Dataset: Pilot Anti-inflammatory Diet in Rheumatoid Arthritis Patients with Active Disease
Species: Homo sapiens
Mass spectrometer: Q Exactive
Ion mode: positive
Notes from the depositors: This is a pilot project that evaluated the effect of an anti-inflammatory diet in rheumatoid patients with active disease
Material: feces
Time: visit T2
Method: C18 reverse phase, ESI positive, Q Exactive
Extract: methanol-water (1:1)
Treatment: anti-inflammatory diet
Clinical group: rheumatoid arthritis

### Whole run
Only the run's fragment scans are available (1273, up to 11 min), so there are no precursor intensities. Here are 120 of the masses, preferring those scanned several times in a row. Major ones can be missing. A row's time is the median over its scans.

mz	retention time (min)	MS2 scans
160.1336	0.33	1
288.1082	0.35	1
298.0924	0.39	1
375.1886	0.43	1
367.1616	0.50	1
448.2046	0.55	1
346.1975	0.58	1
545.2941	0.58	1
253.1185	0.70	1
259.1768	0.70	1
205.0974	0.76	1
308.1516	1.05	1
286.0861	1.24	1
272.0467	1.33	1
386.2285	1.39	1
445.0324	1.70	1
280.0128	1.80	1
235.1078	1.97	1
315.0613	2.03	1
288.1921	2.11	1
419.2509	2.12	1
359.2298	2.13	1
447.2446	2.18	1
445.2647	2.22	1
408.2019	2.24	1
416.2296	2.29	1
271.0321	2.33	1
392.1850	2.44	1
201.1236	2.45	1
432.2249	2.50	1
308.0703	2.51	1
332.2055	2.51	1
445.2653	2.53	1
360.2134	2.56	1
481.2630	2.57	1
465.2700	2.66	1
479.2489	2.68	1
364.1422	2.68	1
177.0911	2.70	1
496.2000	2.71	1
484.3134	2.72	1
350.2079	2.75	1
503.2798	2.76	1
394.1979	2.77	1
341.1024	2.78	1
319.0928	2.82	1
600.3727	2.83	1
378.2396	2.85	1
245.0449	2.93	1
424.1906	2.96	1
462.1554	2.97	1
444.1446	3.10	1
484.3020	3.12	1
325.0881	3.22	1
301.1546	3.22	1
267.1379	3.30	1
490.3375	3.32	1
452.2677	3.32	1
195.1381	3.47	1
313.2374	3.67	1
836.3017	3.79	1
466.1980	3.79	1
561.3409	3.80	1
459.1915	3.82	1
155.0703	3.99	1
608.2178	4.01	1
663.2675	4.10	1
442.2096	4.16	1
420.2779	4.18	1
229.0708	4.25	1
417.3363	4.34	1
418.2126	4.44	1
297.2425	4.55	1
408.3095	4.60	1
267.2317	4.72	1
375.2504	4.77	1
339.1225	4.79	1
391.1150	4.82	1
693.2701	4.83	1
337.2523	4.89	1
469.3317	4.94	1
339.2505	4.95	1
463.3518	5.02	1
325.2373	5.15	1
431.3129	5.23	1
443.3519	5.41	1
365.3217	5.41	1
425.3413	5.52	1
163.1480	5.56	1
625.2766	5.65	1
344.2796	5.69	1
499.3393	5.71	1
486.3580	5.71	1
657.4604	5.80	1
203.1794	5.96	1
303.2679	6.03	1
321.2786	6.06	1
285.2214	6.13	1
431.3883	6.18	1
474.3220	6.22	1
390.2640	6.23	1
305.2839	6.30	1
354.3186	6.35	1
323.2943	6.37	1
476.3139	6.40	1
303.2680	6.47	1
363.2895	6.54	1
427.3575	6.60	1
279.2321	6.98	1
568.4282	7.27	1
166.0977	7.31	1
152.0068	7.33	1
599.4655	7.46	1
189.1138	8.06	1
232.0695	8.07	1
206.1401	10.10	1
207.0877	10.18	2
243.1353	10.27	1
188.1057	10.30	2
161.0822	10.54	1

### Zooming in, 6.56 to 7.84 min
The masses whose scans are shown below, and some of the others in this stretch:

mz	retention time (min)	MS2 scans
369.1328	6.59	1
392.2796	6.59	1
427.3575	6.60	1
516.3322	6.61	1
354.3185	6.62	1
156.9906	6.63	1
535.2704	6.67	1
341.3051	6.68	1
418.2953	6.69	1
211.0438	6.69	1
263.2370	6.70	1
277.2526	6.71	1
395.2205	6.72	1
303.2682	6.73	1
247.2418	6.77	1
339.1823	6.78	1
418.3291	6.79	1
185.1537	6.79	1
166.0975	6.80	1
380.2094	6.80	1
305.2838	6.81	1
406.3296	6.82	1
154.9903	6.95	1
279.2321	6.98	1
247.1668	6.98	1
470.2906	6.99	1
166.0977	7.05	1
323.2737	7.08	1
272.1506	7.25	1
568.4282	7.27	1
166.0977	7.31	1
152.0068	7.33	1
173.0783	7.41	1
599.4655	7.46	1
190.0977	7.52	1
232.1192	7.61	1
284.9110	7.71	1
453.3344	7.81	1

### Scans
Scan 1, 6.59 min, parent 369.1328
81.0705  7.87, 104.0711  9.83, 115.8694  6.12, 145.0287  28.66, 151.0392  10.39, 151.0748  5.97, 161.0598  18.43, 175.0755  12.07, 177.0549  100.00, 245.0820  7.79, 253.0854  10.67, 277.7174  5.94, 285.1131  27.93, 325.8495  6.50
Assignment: [M+H]+ of C21H20O6, probably curcumin, COc1cc(C=CC(=O)CC(=O)C=Cc2ccc(O)c(OC)c2)ccc1O. (p = 0.83).
Peak assignments: m/z 81.0705 C6H9+ | m/z 145.0287 C9H5O2+ | m/z 151.0392 C8H7O3+ | m/z 151.0748 C9H11O2+ (*C=Cc1ccc(O)c(OC)c1) | m/z 161.0598 C10H9O2+ | m/z 175.0755 C11H11O2+ | m/z 177.0549 C10H9O3+ feruloyl acylium | m/z 245.0820 C14H13O4+ (*C=CC(=O)CC(=O)C=Cc1ccc(O)c(OC)c1) | m/z 285.1131 C17H17O4+
Structure candidates for C21H20O6 [M+H]+, most likely first: 0.83 curcumin, COc1cc(C=CC(=O)CC(=O)C=Cc2ccc(O)c(OC)c2)ccc1O | 0.17 none of these

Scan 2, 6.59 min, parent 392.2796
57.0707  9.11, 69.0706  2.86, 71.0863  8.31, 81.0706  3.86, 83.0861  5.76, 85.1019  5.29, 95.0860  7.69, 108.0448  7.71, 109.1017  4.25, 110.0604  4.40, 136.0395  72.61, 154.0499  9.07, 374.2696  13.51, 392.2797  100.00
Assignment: Ion formula C23H38NO4+; adduct and structure open. (p = 1.00).
Peak assignments: m/z 57.0707 C4H9+ | m/z 71.0863 C5H11+ | m/z 81.0706 C6H9+ | m/z 83.0861 C6H11+ | m/z 85.1019 C6H13+ | m/z 95.0860 C7H11+ | m/z 108.0448 C6H6NO+ | m/z 109.1017 C8H13+ | m/z 110.0604 C6H8NO+ | m/z 136.0395 C7H6NO2+ | m/z 154.0499 C7H8NO3+ | m/z 374.2696 C23H36NO3+ | m/z 392.2797 C23H38NO4+ (precursor)

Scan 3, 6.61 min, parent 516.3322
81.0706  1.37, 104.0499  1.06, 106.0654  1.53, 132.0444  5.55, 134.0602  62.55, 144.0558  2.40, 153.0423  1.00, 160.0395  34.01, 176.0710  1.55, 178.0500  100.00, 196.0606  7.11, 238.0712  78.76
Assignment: The ion is best explained as C30H46NO6+.
Peak assignments: m/z 132.0444 C8H6NO+ | m/z 134.0602 C8H8NO+ | m/z 160.0395 C9H6NO2+ | m/z 178.0500 C9H8NO3+ | m/z 196.0606 C9H10NO4+ | m/z 238.0712 C11H12NO5+

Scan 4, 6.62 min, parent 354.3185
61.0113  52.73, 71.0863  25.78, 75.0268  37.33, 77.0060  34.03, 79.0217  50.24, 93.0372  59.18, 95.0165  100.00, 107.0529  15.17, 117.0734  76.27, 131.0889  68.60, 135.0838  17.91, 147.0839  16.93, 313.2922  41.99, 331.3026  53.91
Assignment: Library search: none. Formula: undetermined. By mass alone: 71.0863 C5H11+.

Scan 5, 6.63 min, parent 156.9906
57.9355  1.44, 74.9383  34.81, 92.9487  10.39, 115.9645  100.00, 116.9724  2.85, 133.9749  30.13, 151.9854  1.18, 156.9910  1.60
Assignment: Likely inorganic or metal-containing ion. (p = 0.80)

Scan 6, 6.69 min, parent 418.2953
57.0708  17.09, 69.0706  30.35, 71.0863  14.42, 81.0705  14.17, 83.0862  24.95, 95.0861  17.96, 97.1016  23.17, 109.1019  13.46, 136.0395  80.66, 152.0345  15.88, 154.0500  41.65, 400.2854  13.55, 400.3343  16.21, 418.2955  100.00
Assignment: Ion formula C25H40NO4+; adduct and structure open. (p = 1.00). Class: Benzene and substituted derivatives.
Peak assignments: m/z 57.0708 C4H9+ | m/z 69.0706 C5H9+ | m/z 71.0863 C5H11+ | m/z 81.0705 C6H9+ | m/z 83.0862 C6H11+ | m/z 95.0861 C7H11+ | m/z 97.1016 C7H13+ | m/z 109.1019 C8H13+ | m/z 136.0395 C7H6NO2+ | m/z 152.0345 C7H6NO3+ | m/z 154.0500 C7H8NO3+ | m/z 400.2854 C25H38NO3+ | m/z 418.2955 C25H40NO4+ (precursor)

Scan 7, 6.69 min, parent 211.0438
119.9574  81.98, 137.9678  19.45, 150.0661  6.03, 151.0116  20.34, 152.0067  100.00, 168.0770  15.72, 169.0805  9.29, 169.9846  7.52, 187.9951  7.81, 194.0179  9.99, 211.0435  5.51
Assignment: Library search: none. Ranked ion formulas (unconfirmed): C6H16BrN2O+, score 0.17.

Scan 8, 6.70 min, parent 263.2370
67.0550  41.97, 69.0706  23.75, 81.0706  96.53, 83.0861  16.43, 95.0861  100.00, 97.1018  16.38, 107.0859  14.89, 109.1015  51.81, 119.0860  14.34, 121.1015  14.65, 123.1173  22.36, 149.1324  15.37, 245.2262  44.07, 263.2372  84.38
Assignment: Ion formula C18H31O+; adduct and structure open. (p = 1.00). Class: Fatty Acyls.
Peak assignments: m/z 67.0550 C5H7+ | m/z 69.0706 C5H9+ | m/z 81.0706 C6H9+ | m/z 83.0861 C6H11+ | m/z 95.0861 C7H11+ | m/z 97.1018 C7H13+ | m/z 107.0859 C8H11+ | m/z 109.1015 C8H13+ | m/z 119.0860 C9H11+ | m/z 121.1015 C9H13+ | m/z 123.1173 C9H15+ | m/z 149.1324 C11H17+ | m/z 245.2262 C18H29+ | m/z 263.2372 C18H31O+ (precursor)

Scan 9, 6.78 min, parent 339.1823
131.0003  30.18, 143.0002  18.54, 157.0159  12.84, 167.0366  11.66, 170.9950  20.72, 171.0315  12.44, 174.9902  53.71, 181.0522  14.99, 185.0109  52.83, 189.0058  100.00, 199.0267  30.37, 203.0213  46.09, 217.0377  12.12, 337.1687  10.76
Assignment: Likely metal adduct ion. (p = 0.66)

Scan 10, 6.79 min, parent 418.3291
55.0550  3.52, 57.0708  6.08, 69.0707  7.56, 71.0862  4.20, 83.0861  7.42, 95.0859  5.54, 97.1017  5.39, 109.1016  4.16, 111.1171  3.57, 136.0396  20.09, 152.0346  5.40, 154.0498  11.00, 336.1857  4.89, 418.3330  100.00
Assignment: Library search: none. Formula: undetermined. By mass alone: 111.1171 C8H15+, 109.1016 C8H13+, 97.1017 C7H13+, 95.0859 C7H11+, 83.0861 C6H11+, 71.0862 C5H11+, 69.0707 C5H9+.

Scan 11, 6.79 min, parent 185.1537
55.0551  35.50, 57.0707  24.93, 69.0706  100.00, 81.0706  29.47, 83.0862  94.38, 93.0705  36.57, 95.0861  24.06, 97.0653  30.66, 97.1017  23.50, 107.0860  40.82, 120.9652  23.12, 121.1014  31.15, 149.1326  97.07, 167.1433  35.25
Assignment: Likely delta-Undecalactone, CCCCCCC1CCCC(=O)O1 or a close isomer (C11H20O2, [M+H]+). (p = 0.79).
Peak assignments: m/z 55.0551 C4H7+ | m/z 57.0707 C4H9+ | m/z 69.0706 C5H9+ | m/z 81.0706 C6H9+ | m/z 83.0862 C6H11+ | m/z 93.0705 C7H9+ | m/z 95.0861 C7H11+ | m/z 97.0653 C6H9O+ | m/z 97.1017 C7H13+ | m/z 107.0860 C8H11+ | m/z 121.1014 C9H13+ | m/z 149.1326 C11H17+ | m/z 167.1433 C11H19O+
Structure candidates, most likely first: 0.16 delta-Undecalactone, CCCCCCC1CCCC(=O)O1 as [M+H]+ | 0.06 11-hydroxyundecanoic acid, O=C(O)CCCCCCCCCCO as [M+H-H2O]+ | 0.04 CCCCCCC1(C)CCC(=O)O1 as [M+H]+ | 0.74 none of these

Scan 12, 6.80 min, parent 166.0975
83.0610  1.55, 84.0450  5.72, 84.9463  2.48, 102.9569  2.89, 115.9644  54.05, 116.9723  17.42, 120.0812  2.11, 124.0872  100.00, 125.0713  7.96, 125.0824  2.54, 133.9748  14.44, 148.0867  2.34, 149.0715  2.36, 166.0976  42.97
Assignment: Ion C8H12N3O+, likely [M+H]+ of C8H11N3O; structure open. A better scan would help confirm this. (p = 0.88).
Peak assignments: m/z 84.0450 C4H6NO+ | m/z 124.0872 C6H10N3+ | m/z 125.0713 C6H9N2O+ | m/z 166.0976 C8H12N3O+ (precursor)

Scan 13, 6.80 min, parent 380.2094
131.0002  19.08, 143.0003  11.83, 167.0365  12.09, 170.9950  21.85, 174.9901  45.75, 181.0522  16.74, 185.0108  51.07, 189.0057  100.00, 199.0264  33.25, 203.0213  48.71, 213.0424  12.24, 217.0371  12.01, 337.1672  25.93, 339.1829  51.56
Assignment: Likely metal adduct ion. (p = 0.87)

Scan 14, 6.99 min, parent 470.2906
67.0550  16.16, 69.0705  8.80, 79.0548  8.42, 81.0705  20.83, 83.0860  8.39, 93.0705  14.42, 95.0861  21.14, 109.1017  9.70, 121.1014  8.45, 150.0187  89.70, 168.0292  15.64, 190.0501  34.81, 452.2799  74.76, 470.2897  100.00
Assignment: Best ion formula, uncertain: C28H40NO5+. (p = 0.70).
Peak assignments: m/z 67.0550 C5H7+ | m/z 69.0705 C5H9+ | m/z 79.0548 C6H7+ | m/z 81.0705 C6H9+ | m/z 83.0860 C6H11+ | m/z 93.0705 C7H9+ | m/z 95.0861 C7H11+ | m/z 109.1017 C8H13+ | m/z 121.1014 C9H13+ | m/z 150.0187 C7H4NO3+ | m/z 168.0292 C7H6NO4+ | m/z 190.0501 C10H8NO3+ | m/z 452.2799 C28H38NO4+ | m/z 470.2897 C28H40NO5+ (precursor)

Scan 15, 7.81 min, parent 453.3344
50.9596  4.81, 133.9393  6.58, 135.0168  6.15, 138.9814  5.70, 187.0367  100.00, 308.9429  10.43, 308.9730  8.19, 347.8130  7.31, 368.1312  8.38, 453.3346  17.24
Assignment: Best ion formula, uncertain: C28H46NaO3+. This ion alone may not settle the call. (p = 0.76).
Peak assignments: m/z 187.0367 C9H8NaO3+ | m/z 453.3346 C28H46NaO3+ (precursor)

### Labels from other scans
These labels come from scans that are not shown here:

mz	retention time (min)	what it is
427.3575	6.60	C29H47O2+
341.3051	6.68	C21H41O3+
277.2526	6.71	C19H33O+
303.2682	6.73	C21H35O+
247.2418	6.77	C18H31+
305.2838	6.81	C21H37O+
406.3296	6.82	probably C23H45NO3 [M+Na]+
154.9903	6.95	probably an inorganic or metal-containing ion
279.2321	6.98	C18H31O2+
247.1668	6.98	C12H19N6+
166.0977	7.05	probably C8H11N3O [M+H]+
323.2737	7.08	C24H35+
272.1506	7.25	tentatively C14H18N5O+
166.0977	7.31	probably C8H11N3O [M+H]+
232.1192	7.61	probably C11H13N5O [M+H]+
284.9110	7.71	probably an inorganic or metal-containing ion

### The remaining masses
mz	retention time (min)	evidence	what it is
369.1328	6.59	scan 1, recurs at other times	likely curcumin, C21H20O6 [M+H]+ (perhaps background, or a peak's tail)
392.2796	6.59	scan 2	C23H38NO4+
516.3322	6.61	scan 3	C30H46NO6+
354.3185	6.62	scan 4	unlabelled
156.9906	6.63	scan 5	probably an inorganic or metal-containing ion
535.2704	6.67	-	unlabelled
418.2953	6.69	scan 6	C25H40NO4+
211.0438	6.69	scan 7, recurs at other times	unlabelled (perhaps background, or a peak's tail)
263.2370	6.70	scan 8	C18H31O+
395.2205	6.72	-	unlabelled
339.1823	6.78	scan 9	probably a metal adduct ion
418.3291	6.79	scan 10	unlabelled
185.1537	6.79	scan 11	likely delta-Undecalactone or an isomer, C11H20O2 [M+H]+
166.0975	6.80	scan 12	probably C8H11N3O [M+H]+
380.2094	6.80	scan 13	probably a metal adduct ion
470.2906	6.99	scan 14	tentatively C28H40NO5+
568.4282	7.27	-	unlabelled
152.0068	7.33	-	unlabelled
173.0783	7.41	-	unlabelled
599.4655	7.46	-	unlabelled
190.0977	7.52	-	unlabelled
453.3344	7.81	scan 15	tentatively C28H46NaO3+